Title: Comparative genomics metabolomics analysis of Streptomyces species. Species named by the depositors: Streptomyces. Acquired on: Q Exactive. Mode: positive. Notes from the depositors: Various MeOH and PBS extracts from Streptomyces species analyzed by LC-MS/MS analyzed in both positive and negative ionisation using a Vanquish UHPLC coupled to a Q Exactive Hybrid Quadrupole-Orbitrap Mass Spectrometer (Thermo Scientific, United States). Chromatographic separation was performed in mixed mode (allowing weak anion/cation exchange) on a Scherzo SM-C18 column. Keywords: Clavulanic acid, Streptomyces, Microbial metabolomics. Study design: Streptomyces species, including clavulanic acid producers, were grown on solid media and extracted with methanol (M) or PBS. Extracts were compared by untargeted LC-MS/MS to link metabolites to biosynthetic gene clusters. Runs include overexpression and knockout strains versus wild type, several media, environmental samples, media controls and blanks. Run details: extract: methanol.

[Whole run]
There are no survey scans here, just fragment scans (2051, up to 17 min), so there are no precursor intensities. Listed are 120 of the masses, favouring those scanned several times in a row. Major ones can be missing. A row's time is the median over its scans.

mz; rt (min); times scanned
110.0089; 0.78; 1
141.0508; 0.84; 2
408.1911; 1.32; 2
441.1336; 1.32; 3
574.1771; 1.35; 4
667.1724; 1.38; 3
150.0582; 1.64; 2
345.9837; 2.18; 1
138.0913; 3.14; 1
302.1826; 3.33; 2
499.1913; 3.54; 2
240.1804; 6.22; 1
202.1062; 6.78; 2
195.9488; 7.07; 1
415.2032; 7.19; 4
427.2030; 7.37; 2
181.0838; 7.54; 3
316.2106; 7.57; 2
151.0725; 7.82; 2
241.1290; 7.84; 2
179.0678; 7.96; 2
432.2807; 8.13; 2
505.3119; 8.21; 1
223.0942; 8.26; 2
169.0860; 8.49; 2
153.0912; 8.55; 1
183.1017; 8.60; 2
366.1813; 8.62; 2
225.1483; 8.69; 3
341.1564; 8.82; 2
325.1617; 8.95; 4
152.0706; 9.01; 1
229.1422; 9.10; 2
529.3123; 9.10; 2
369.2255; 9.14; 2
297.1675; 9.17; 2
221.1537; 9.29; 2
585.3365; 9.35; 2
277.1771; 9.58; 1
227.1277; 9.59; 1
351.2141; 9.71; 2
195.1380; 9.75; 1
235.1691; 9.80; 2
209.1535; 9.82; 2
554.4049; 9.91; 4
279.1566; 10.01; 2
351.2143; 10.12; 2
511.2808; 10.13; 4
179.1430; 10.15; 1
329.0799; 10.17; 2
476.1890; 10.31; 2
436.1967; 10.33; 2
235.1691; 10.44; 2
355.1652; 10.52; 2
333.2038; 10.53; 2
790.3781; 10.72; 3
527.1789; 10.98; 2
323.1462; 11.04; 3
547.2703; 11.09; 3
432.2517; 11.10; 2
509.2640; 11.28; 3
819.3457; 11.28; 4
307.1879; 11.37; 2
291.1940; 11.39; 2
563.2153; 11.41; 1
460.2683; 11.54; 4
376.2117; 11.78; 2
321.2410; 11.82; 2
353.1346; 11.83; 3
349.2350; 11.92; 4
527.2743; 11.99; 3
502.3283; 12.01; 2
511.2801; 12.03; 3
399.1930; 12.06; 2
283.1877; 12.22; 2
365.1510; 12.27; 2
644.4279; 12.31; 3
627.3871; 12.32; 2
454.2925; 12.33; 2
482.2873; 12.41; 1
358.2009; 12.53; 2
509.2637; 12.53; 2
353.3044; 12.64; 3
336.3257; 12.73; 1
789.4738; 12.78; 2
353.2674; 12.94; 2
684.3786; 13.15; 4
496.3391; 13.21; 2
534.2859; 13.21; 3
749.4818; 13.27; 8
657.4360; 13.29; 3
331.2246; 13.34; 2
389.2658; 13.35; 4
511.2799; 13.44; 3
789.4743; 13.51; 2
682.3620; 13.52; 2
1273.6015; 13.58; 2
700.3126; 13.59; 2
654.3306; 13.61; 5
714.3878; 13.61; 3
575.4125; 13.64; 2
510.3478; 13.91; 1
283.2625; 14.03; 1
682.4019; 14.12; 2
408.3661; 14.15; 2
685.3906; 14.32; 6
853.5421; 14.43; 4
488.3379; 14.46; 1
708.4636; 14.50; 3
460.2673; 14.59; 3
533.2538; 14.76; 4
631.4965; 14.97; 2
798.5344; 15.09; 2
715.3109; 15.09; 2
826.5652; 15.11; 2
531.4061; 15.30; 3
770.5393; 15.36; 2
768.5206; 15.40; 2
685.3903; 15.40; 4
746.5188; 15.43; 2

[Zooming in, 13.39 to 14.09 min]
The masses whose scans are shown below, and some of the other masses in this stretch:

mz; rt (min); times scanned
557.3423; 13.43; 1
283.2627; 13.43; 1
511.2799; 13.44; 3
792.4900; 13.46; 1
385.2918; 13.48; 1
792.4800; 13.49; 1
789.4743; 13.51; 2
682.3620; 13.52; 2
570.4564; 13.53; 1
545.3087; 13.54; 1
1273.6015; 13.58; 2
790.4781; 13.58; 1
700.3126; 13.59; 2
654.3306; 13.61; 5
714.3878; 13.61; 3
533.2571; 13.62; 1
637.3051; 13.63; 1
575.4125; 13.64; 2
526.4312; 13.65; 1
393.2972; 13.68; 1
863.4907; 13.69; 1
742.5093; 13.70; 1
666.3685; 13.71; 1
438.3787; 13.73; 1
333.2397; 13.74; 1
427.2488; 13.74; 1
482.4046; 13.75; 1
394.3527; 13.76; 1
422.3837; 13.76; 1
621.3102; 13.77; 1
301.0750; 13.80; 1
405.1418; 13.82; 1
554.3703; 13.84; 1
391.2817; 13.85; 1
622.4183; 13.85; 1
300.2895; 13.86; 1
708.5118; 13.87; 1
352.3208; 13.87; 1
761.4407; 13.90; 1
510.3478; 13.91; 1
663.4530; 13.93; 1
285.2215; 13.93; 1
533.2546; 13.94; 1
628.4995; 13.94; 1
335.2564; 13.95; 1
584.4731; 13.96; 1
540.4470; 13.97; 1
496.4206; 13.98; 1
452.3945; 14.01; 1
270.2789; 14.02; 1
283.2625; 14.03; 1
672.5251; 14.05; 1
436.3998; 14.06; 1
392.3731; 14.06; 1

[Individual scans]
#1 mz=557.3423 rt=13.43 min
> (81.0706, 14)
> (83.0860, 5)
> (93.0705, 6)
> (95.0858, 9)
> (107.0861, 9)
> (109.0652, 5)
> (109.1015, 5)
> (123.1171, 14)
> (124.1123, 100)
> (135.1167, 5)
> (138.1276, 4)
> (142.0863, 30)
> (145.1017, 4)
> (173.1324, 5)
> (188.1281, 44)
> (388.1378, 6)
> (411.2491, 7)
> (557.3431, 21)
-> Small ions: 173.1324 C13H17+, 142.0863 C7H12NO2+, 135.1167 C10H15+, 124.1123 C8H14N+, 123.1171 C9H15+, 107.0861 C8H11+, 95.0858 C7H11+, 93.0705 C7H9+, 81.0706 C6H9+. Ranked ion formulas (unconfirmed): C28H49N2O9+, score 0.23.

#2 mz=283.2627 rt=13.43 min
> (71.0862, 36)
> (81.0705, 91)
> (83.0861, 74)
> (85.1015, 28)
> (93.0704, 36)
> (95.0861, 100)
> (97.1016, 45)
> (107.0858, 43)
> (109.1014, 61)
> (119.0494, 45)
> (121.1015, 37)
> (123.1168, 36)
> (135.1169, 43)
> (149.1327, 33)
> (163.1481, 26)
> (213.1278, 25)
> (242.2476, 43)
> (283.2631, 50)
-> [M+H]+ of C18H34O2. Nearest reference: FA 18:1; the fit is partial. (fatty acid).
Annotated peaks: 283.2631 = C18H35O2+ precursor; 149.1327 = C11H17+; 135.1169 = C10H15+; 123.1168 = C9H15+; 121.1015 = C9H13+; 109.1014 = C8H13+; 107.0858 = C8H11+; 97.1016 = C7H13+; 95.0861 = C7H11+; 93.0704 = C7H9+; 85.1015 = C6H13+; 83.0861 = C6H11+; 81.0705 = C6H9+; 71.0862 = C5H11+

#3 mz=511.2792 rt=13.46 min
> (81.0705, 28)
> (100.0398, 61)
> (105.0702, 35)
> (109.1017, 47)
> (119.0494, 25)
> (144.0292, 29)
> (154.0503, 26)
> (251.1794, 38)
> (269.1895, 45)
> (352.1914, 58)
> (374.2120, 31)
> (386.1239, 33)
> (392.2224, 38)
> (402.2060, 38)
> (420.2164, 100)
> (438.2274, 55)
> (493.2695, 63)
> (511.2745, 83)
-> Mass differences fit H2O to 493.2695, C3H9NO2 to 420.2164. Ranked ion formulas (unconfirmed): C29H39N2O6+, score 0.72. If C29H39N2O6+: assigned product ions: 493.2695 C29H37N2O5+, 438.2274 C26H32NO5+, 420.2164 C26H30NO4+, 402.2060 C26H28NO3+, 392.2224 C25H30NO3+, 374.2120 C25H28NO2+, 352.1914 C22H26NO3+, 251.1794 C19H23+, 154.0503 C7H8NO3+, 144.0292 C5H6NO4+, 119.0494 C8H7O+, 109.1017 C8H13+, 105.0702 C8H9+, 100.0398 C4H6NO2+, 81.0705 C6H9+. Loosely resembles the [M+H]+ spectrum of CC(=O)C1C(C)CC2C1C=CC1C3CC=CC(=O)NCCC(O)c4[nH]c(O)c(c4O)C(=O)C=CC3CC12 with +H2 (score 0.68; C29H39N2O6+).

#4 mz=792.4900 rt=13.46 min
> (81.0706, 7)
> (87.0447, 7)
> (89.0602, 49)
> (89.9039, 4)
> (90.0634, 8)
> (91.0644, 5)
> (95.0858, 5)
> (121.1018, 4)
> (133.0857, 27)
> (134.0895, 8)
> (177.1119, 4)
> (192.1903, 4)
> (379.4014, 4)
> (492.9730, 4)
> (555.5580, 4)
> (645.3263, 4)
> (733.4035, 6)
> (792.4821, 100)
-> Small ions: 121.1018 C9H13+, 95.0858 C7H11+, 89.0602 C4H9O2+, 87.0447 C4H7O2+, 81.0706 C6H9+. Possible markers: 89.0602 (polyethylene glycol unit).

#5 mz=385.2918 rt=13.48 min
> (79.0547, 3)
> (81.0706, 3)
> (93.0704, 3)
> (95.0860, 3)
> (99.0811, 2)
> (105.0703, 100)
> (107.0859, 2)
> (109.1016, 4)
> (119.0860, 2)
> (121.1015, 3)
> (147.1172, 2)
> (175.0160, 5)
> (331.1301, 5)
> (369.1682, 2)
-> [M+Na]+ of C20H42O5; a weak lead is 3,6,9,12-Tetraoxatetracosan-1-ol, CCCCCCCCCCCCOCCOCCOCCOCCO or something close to it. This ion alone may not settle the call.
Annotated peaks: 105.0703 = C8H9+

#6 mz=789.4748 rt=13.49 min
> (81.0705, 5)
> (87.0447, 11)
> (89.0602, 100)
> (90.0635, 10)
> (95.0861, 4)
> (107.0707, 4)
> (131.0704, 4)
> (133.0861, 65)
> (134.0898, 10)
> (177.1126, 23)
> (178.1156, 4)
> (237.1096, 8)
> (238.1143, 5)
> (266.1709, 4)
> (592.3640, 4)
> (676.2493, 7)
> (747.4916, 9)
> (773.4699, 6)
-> [M+Na]+ of C42H70O12; a weak lead is COC1CC(CC2CCC(C)C(C(C)C(=O)O)O2)OC2(OC(C)(C3CCC(C)(C4OC(C5OC(O)(COC(C)=O)C(C)CC5C)CC4C)O3)CC2C)C1C or something close to it. This ion alone may not settle the call.
Annotated peaks: 237.1096 = C11H18NaO4+; 131.0704 = C6H11O3+; 107.0707 = C4H11O3+; 95.0861 = C7H11+; 87.0447 = C4H7O2+; 81.0705 = C6H9+

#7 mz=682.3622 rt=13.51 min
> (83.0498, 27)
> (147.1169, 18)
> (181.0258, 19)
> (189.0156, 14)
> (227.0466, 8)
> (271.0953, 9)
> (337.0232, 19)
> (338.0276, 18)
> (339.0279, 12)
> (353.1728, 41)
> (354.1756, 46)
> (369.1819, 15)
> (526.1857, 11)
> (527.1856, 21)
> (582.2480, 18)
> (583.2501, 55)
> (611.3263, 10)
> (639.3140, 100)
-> Small ions: 147.1169 C11H15+, 83.0498 C5H7O+.

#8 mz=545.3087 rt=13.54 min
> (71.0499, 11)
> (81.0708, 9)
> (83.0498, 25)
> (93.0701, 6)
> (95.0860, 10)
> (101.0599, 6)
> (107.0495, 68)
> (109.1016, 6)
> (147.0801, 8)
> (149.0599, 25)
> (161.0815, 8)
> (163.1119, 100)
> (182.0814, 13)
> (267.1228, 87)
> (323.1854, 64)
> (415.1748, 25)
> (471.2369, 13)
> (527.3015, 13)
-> [M+H]+ of C31H44O8, probably CC(C)(C)c1cc(CCC(=O)OCC(CO)(CO)COC(=O)CCc2ccc(O)c(C(C)(C)C)c2)ccc1O. Class: Benzene and substituted derivatives.
Annotated peaks: 527.3015 = C31H43O7+ (H2O lost); 415.1748 = C23H27O7+; 323.1854 = C18H27O5+ (piece *CC(CO)(CO)COC(=O)CCc1ccc(O)c(C(C)(C)C)c1); 267.1228 = C14H19O5+; 163.1119 = C11H15O+ (piece *Cc1ccc(O)c(C(C)(C)C)c1); 161.0815 = C7H13O4+; 149.0599 = C9H9O2+; 147.0801 = C10H11O+; 109.1016 = C8H13+; 107.0495 = C7H7O+ hydroxybenzyl; 101.0599 = C5H9O2+; 95.0860 = C7H11+; 93.0701 = C7H9+; 83.0498 = C5H7O+; 81.0708 = C6H9+; 71.0499 = C4H7O+
Possible structures for C31H44O8 [M+H]+ (probability): CC(C)(C)c1cc(CCC(=O)OCC(CO)(CO)COC(=O)CCc2ccc(O)c(C(C)(C)C)c2)ccc1O 0.71; other 0.29

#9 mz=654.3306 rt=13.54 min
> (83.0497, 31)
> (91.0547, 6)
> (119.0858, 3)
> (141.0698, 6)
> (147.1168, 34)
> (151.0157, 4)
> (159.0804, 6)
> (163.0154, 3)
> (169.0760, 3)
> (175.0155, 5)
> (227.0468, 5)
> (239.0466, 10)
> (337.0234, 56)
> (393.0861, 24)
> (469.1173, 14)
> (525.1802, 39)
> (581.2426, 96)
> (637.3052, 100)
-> [M+NH4]+ of C33H50O8P2; best candidate, uncertain: CC(C)(C)c1ccc(OP2(=O)OCC3(CO2)COP(=O)(Oc2ccc(C(C)(C)C)cc2C(C)(C)C)OC3)c(C(C)(C)C)c1. Class: Organic phosphoric acids and derivatives.
Annotated peaks: 637.3052 = C33H51O8P2+ (NH3 lost); 581.2426 = C29H43O8P2+ (C4H11N lost); 525.1802 = C25H35O8P2+; 469.1173 = C21H27O8P2+; 393.0861 = C15H23O8P2+; 337.0234 = C11H15O8P2+; 239.0466 = C11H12O4P+; 227.0468 = C10H12O4P+; 175.0155 = C6H8O4P+; 159.0804 = C11H11O+; 147.1168 = C11H15+; 141.0698 = C11H9+; 91.0547 = C7H7+; 83.0497 = C5H7O+
Possible structures for C33H50O8P2 [M+NH4]+ (probability): CC(C)(C)c1ccc(OP2(=O)OCC3(CO2)COP(=O)(Oc2ccc(C(C)(C)C)cc2C(C)(C)C)OC3)c(C(C)(C)C)c1 0.65; other 0.35

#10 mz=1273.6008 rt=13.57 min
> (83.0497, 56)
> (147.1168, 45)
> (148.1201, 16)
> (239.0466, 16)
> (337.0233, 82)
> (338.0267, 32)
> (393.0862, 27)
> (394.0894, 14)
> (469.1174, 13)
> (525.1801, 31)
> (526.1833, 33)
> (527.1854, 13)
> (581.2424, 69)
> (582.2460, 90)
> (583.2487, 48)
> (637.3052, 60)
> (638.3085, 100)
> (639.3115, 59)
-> Appears at about the same time as scan 9, and the two masses fit one molecule, C33H50O8P2, as [M+NH4]+ there and [2M+H]+ here. Going by this scan only: Possibly a dimer of the ion at 637.3052. Small ions: 147.1168 C11H15+, 83.0497 C5H7O+.

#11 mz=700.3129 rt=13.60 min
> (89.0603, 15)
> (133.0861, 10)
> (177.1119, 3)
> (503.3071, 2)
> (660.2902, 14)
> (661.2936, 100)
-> Small ions: 133.0861 C6H13O3+, 89.0603 C4H9O2+.

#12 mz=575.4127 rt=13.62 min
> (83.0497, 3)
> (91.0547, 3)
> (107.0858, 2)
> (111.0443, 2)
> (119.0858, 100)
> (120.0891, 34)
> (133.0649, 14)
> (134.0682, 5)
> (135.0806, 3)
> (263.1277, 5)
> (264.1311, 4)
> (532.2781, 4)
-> Best ion formula, uncertain: C29H60NaO9+. This ion alone may not settle the call.
Annotated peaks: 133.0649 = C9H9O+; 119.0858 = C9H11+

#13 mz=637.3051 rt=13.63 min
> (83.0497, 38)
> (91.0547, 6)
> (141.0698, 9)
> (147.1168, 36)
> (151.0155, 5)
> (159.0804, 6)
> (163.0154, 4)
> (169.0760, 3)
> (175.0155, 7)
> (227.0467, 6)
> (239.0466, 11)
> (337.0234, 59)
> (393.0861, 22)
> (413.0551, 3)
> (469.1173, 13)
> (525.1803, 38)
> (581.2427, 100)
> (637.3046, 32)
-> Comes out with scan 9, and the two masses fit one molecule, C33H50O8P2, as [M+NH4]+ there and [M+H]+ here. So this ion is probably C33H51O8P2+.
Annotated peaks: 637.3046 = C33H51O8P2+ precursor; 581.2427 = C29H43O8P2+ (C4H8 lost); 525.1803 = C25H35O8P2+; 469.1173 = C21H27O8P2+; 393.0861 = C15H23O8P2+; 337.0234 = C11H15O8P2+; 239.0466 = C11H12O4P+; 227.0467 = C10H12O4P+; 175.0155 = C6H8O4P+; 163.0154 = C5H8O4P+; 159.0804 = C11H11O+; 151.0155 = C4H8O4P+; 147.1168 = C11H15+; 141.0698 = C11H9+; 91.0547 = C7H7+; 83.0497 = C5H7O+
Possible structures for C33H50O8P2 [M+H]+ (probability): CC(C)(C)c1ccc(OP2(=O)OCC3(CO2)COP(=O)(Oc2ccc(C(C)(C)C)cc2C(C)(C)C)OC3)c(C(C)(C)C)c1 0.49; other 0.51

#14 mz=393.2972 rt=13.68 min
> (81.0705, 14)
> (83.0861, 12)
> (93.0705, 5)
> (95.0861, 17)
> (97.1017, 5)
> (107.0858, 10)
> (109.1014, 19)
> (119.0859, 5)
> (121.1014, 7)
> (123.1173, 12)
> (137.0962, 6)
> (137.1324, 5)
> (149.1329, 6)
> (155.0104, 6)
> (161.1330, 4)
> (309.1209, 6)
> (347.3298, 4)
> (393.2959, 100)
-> Small ions: 161.1330 C12H17+, 149.1329 C11H17+, 137.1324 C10H17+, 137.0962 C9H13O+, 123.1173 C9H15+, 121.1014 C9H13+, 119.0859 C9H11+, 109.1014 C8H13+, 107.0858 C8H11+, 97.1017 C7H13+, 95.0861 C7H11+, 93.0705 C7H9+, 83.0861 C6H11+, 81.0705 C6H9+. Ranked ion formulas (unconfirmed): C22H42NaO4+, score 0.11.

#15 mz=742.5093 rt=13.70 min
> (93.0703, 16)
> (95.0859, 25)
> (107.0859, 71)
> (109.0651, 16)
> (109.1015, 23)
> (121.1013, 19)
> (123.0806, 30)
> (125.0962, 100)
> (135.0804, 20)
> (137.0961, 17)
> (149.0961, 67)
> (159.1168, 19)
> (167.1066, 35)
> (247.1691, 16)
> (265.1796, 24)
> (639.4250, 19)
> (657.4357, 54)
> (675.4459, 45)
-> [M+NH4]+ of C40H68O11; best candidate, uncertain: Nigericin, COC1CC(CC2CCC(C)C(C(C)C(=O)O)O2)OC2(OC(C)(C3CCC(C)(C4OC(C5OC(O)(CO)C(C)CC5C)CC4C)O3)CC2C)C1C.
Annotated peaks: 675.4459 = C39H63O9+; 657.4357 = C39H61O8+; 639.4250 = C39H59O7+; 265.1796 = C16H25O3+; 247.1691 = C16H23O2+; 167.1066 = C10H15O2+; 159.1168 = C12H15+; 149.0961 = C10H13O+; 137.0961 = C9H13O+; 135.0804 = C9H11O+; 125.0962 = C8H13O+; 123.0806 = C8H11O+; 121.1013 = C9H13+; 109.1015 = C8H13+; 109.0651 = C7H9O+; 107.0859 = C8H11+; 95.0859 = C7H11+; 93.0703 = C7H9+
Possible structures for C40H68O11 [M+NH4]+ (probability): Nigericin, COC1CC(CC2CCC(C)C(C(C)C(=O)O)O2)OC2(OC(C)(C3CCC(C)(C4OC(C5OC(O)(CO)C(C)CC5C)CC4C)O3)CC2C)C1C 0.52; Abierixin, COC1CC(CC(O)CCC(C)C=C(C)C(=O)O)OC2(OC(C)(C3CCC(C)(C4OC(C5OC(O)(CO)C(C)CC5C)CC4C)O3)CC2C)C1C 0.12; CC1CC(C)C(O)(CO)OC1C1CC(C)C(C2(C)CCC(C3(C)CC(C)C4(OC(CC5CCC(C)C(C(C)C(=O)O)O5)CC(CO)C4C)O3)O2)O1 0.04; other 0.32

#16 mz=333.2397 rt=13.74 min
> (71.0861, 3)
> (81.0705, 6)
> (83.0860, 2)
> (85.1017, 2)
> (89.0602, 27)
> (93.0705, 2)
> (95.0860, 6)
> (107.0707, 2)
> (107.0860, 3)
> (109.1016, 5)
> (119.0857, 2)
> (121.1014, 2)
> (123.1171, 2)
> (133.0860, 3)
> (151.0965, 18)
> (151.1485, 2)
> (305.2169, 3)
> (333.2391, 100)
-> Best ion formula, uncertain: C19H34NaO3+. This ion alone may not settle the call.
Annotated peaks: 333.2391 = C19H34NaO3+ precursor; 151.1485 = C11H19+; 123.1171 = C9H15+; 121.1014 = C9H13+; 119.0857 = C9H11+; 109.1016 = C8H13+; 107.0860 = C8H11+; 107.0707 = C4H11O3+; 95.0860 = C7H11+; 93.0705 = C7H9+; 85.1017 = C6H13+; 83.0860 = C6H11+; 81.0705 = C6H9+; 71.0861 = C5H11+

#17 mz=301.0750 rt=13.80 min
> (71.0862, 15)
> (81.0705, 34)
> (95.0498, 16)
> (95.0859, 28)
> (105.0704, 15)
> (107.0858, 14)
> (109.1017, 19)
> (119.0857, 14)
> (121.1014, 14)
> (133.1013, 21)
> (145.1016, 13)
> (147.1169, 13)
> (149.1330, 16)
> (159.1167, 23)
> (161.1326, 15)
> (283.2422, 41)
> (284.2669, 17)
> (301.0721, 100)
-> Small ions: 161.1326 C12H17+, 159.1167 C12H15+, 149.1330 C11H17+, 147.1169 C11H15+, 145.1016 C11H13+, 133.1013 C10H13+, 121.1014 C9H13+, 119.0857 C9H11+, 109.1017 C8H13+, 107.0858 C8H11+, 105.0704 C8H9+, 95.0859 C7H11+, 95.0498 C6H7O+, 81.0705 C6H9+, 71.0862 C5H11+.

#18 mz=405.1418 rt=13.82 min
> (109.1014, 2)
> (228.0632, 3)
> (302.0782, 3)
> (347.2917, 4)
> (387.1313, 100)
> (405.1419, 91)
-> Ion C21H22N2NaO5+, likely [M+Na]+ of C21H22N2O5; structure open.
Annotated peaks: 405.1419 = C21H22N2NaO5+ precursor; 387.1313 = C21H20N2NaO4+ (H2O lost)

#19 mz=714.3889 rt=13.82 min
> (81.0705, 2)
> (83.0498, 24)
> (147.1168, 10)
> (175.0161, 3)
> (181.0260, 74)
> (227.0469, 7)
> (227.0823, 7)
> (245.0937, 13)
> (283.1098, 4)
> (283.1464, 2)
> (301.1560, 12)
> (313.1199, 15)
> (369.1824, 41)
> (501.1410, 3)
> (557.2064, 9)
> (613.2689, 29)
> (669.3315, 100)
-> Mass differences fit C2H7N to 669.3315. Small ions: 147.1168 C11H15+, 83.0498 C5H7O+.

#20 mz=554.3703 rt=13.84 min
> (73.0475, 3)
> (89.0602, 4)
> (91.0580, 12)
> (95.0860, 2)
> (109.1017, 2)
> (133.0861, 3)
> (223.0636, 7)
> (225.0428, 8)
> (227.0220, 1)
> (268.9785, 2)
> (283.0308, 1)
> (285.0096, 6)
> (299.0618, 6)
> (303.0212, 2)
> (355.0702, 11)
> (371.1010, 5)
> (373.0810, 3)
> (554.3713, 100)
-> Likely siloxane background ion.

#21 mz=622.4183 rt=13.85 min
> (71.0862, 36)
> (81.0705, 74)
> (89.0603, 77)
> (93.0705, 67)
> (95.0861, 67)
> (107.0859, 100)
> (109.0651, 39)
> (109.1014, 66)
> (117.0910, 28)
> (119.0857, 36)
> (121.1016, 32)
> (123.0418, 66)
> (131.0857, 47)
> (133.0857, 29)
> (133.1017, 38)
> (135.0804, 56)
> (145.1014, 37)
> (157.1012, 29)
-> Small ions: 157.1012 C12H13+, 145.1014 C11H13+, 133.1017 C10H13+, 131.0857 C10H11+, 121.1016 C9H13+, 119.0857 C9H11+, 117.0910 C6H13O2+, 109.1014 C8H13+, 109.0651 C7H9O+, 107.0859 C8H11+, 95.0861 C7H11+, 93.0705 C7H9+, 89.0603 C4H9O2+, 81.0705 C6H9+, 71.0862 C5H11+. Possible markers: 89.0603 (polyethylene glycol unit).

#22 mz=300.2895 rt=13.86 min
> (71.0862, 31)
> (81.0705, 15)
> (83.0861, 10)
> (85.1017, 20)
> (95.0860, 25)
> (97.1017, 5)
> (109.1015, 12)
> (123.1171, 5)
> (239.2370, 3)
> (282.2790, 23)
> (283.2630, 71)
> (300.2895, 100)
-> Likely Palmitoylethanolamide, CCCCCCCCCCCCCCCC(=O)NCCO or a close isomer (C18H37NO2, [M+H]+). Class: Organonitrogen compounds.
Annotated peaks: 300.2895 = C18H38NO2+ precursor; 283.2630 = C18H35O2+ (NH3 lost); 282.2790 = C18H36NO+ (H2O lost); 239.2370 = C16H31O+ (C2H7NO lost); 123.1171 = C9H15+; 109.1015 = C8H13+; 97.1017 = C7H13+; 95.0860 = C7H11+; 85.1017 = C6H13+; 83.0861 = C6H11+; 81.0705 = C6H9+; 71.0862 = C5H11+

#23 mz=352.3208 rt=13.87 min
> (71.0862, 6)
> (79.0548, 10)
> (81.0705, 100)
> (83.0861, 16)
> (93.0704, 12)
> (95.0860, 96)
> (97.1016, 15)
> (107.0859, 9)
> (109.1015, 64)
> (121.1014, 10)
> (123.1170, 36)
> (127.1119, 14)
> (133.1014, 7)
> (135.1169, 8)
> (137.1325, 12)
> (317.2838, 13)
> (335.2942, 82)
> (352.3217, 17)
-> A weak lead: FA 22:3, C22H38O2, [M+NH4]+.
Annotated peaks: 352.3217 = C22H42NO2+ precursor; 335.2942 = C22H39O2+ (NH3 lost); 317.2838 = C22H37O+ (H2O + NH3 lost); 137.1325 = C10H17+; 135.1169 = C10H15+; 133.1014 = C10H13+; 127.1119 = C8H15O+; 123.1170 = C9H15+; 121.1014 = C9H13+; 109.1015 = C8H13+; 107.0859 = C8H11+; 97.1016 = C7H13+; 95.0860 = C7H11+; 93.0704 = C7H9+; 83.0861 = C6H11+; 81.0705 = C6H9+; 79.0548 = C6H7+; 71.0862 = C5H11+

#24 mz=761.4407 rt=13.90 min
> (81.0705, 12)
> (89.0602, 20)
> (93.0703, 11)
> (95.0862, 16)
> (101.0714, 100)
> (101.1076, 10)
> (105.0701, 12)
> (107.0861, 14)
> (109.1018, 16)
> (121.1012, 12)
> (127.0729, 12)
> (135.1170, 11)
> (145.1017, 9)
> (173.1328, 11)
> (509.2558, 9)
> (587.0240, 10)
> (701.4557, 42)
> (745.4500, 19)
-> Small ions: 173.1328 C13H17+, 145.1017 C11H13+, 135.1170 C10H15+, 121.1012 C9H13+, 109.1018 C8H13+, 107.0861 C8H11+, 105.0701 C8H9+, 101.1076 C5H13N2+, 101.0714 C4H9N2O+, 95.0862 C7H11+, 93.0703 C7H9+, 89.0602 C4H9O2+, 81.0705 C6H9+. Possible markers: 89.0602 (polyethylene glycol unit).

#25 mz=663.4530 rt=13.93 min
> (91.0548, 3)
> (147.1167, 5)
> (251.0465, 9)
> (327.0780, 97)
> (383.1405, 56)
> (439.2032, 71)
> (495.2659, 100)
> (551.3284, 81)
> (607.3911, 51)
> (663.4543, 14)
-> Mass differences fit C4H8 to 607.3911. Ranked ion formulas (unconfirmed): C42H64O4P+, score 0.67; C44H59N2O3+, score 0.14. The first would be C42H63O4P as [M+H]+. If C42H64O4P+: assigned ions: 607.3911 C38H56O4P+, 551.3284 C34H48O4P+, 495.2659 C30H40O4P+, 439.2032 C26H32O4P+, 383.1405 C22H24O4P+, 327.0780 C18H16O4P+, 251.0465 C12H12O4P+, 147.1167 C11H15+.

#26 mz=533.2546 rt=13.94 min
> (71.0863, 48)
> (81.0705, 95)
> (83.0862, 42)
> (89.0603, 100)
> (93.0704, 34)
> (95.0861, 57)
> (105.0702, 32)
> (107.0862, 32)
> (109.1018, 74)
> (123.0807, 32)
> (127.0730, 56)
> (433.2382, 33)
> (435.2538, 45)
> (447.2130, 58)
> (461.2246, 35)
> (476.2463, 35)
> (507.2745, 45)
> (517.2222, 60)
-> Small ions: 123.0807 C8H11O+, 109.1018 C8H13+, 107.0862 C8H11+, 105.0702 C8H9+, 95.0861 C7H11+, 93.0704 C7H9+, 89.0603 C4H9O2+, 83.0862 C6H11+, 81.0705 C6H9+, 71.0863 C5H11+. Possible markers: 89.0603 (polyethylene glycol unit).

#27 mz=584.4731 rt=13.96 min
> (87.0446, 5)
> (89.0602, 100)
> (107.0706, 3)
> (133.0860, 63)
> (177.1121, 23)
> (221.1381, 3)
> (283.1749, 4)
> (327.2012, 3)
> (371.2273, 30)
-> [M+NH4]+ of C30H62O9; a weak lead is CCCCCCCCCCCCCCOCCOCCOCCOCCOCCOCCOCCOCCO or something close to it. Class: Organooxygen compounds.
Annotated peaks: 371.2273 = C16H35O9+; 283.1749 = C12H27O7+; 177.1121 = C8H17O4+; 133.0860 = C6H13O3+; 89.0602 = C4H9O2+; 87.0446 = C4H7O2+

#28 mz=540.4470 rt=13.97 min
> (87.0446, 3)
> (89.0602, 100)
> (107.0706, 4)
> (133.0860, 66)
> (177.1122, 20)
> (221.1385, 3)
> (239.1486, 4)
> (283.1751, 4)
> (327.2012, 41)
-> [M+NH4]+ of C28H58O8; a weak lead is CCCCCCCCCCCCCCOCCOCCOCCOCCOCCOCCOCCO or something close to it. Class: Organooxygen compounds.
Annotated peaks: 327.2012 = C14H31O8+

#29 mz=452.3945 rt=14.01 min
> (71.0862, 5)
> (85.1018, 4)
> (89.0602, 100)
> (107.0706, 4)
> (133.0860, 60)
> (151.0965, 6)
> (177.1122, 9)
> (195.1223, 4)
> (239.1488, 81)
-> Likely CCCCCCCCCCCCCCOCCOCCOCCOCCOCCO or a close isomer (C24H50O6, [M+NH4]+). Class: Organooxygen compounds.
Annotated peaks: 239.1488 = C10H23O6+; 151.0965 = C6H15O4+; 107.0706 = C4H11O3+; 71.0862 = C5H11+

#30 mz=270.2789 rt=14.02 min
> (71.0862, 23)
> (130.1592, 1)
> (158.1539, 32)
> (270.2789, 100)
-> Ion C17H36NO+, likely [M+H]+ of C17H35NO; structure open.
Annotated peaks: 270.2789 = C17H36NO+ precursor; 158.1539 = C9H20NO+; 71.0862 = C5H11+
Possible structures for C17H35NO [M+H]+ (probability): N-octylnonanamide, CCCCCCCCNC(=O)CCCCCCCC 0.14; Capsi-amide, CC(=O)NCCCCCCCCCCCCC(C)C 0.05; other 0.81

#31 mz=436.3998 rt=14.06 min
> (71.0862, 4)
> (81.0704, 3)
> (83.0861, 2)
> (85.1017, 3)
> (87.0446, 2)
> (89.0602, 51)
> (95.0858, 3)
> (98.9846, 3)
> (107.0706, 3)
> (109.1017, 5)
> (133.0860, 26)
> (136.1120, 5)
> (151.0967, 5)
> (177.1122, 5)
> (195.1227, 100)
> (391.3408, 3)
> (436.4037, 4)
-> [M+NH4]+ of C24H50O5; a weak lead is 2-[2-[2-(2-hexadecoxyethoxy)ethoxy]ethoxy]ethanol, CCCCCCCCCCCCCCCCOCCOCCOCCOCCO or something close to it. Class: Organooxygen compounds.
Annotated peaks: 436.4037 = C24H54NO5+ precursor; 195.1227 = C8H19O5+; 151.0967 = C6H15O4+; 109.1017 = C8H13+

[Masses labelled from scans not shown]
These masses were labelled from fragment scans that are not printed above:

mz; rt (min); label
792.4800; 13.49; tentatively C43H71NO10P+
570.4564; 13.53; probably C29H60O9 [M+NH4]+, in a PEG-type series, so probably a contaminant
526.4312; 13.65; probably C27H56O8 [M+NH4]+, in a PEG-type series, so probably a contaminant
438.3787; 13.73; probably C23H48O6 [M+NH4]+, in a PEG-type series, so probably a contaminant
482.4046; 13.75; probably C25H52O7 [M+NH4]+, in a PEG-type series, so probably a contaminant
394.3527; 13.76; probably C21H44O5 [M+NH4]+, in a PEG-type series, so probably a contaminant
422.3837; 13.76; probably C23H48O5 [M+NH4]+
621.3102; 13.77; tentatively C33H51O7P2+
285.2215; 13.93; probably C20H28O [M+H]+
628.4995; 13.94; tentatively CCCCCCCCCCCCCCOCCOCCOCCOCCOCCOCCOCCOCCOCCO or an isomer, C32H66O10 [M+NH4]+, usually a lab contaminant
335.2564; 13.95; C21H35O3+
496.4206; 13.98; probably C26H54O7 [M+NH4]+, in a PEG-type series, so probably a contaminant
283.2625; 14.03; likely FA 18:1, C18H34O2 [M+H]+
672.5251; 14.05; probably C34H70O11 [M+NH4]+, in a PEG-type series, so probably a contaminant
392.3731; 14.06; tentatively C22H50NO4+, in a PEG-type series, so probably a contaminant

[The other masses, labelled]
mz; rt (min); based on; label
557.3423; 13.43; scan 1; unlabelled
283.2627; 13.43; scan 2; tentatively FA 18:1 or an isomer, C18H34O2 [M+H]+
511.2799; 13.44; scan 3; unlabelled
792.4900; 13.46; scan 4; unlabelled
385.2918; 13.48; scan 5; tentatively 3,6,9,12-Tetraoxatetracosan-1-ol or an isomer, C20H42O5 [M+Na]+, usually a lab contaminant
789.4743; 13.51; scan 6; tentatively COC1CC(CC2CCC(C)C(C(C)C(=O)O)O2)OC2(OC(C)(C3CCC(C)(C4OC(C5OC(O)(COC(C)=O)C(C)CC5C)CC4C)O3)CC2C)C1C or an isomer, C42H70O12 [M+Na]+
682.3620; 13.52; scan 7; unlabelled
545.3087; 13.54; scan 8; likely CC(C)(C)c1cc(CCC(=O)OCC(CO)(CO)COC(=O)CCc2ccc(O)c(C(C)(C)C)c2)ccc1O, C31H44O8 [M+H]+, usually a lab contaminant
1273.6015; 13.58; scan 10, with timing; probably [2M+H]+ of the molecule that gives 654.3306 (C33H50O8P2), usually a lab contaminant
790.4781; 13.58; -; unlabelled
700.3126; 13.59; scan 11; unlabelled
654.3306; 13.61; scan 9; tentatively CC(C)(C)c1ccc(OP2(=O)OCC3(CO2)COP(=O)(Oc2ccc(C(C)(C)C)cc2C(C)(C)C)OC3)c(C(C)(C)C)c1, C33H50O8P2 [M+NH4]+, usually a lab contaminant
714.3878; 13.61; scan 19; unlabelled
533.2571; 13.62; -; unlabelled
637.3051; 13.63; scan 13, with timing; probably [M+H]+ of the molecule that gives 654.3306 (C33H50O8P2), usually a lab contaminant
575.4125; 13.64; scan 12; tentatively C29H60NaO9+
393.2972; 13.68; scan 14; unlabelled
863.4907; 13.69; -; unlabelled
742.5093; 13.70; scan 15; tentatively Nigericin, C40H68O11 [M+NH4]+
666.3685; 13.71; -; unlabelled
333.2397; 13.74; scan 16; tentatively C19H34NaO3+
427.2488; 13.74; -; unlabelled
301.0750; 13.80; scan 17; unlabelled
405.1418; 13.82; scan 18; probably C21H22N2O5 [M+Na]+
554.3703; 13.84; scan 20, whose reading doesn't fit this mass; unlabelled
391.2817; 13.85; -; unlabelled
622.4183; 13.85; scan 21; unlabelled
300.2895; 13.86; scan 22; likely Palmitoylethanolamide or an isomer, C18H37NO2 [M+H]+
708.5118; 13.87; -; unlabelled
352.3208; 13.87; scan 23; tentatively FA 22:3, C22H38O2 [M+NH4]+
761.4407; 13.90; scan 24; unlabelled
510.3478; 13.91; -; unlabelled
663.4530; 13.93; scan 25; unlabelled
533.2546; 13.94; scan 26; unlabelled
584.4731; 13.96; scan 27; tentatively CCCCCCCCCCCCCCOCCOCCOCCOCCOCCOCCOCCOCCO or an isomer, C30H62O9 [M+NH4]+, usually a lab contaminant
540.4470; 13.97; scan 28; tentatively CCCCCCCCCCCCCCOCCOCCOCCOCCOCCOCCOCCO or an isomer, C28H58O8 [M+NH4]+, usually a lab contaminant
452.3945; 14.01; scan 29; likely CCCCCCCCCCCCCCOCCOCCOCCOCCOCCO or an isomer, C24H50O6 [M+NH4]+, usually a lab contaminant
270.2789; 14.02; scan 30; probably C17H35NO [M+H]+
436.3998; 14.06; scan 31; tentatively 2-[2-[2-(2-hexadecoxyethoxy)ethoxy]ethoxy]ethanol or an isomer, C24H50O5 [M+NH4]+, usually a lab contaminant

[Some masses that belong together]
- At 13.61 min, 3 masses probably come from one molecule, tentatively CC(C)(C)c1ccc(OP2(=O)OCC3(CO2)COP(=O)(Oc2ccc(C(C)(C)C)cc2C(C)(C)C)OC3)c(C(C)(C)C)c1 (C33H50O8P2), usually a lab contaminant: 654.3306 [M+NH4]+, 637.3051 [M+H]+ and 1273.6015 [2M+H]+.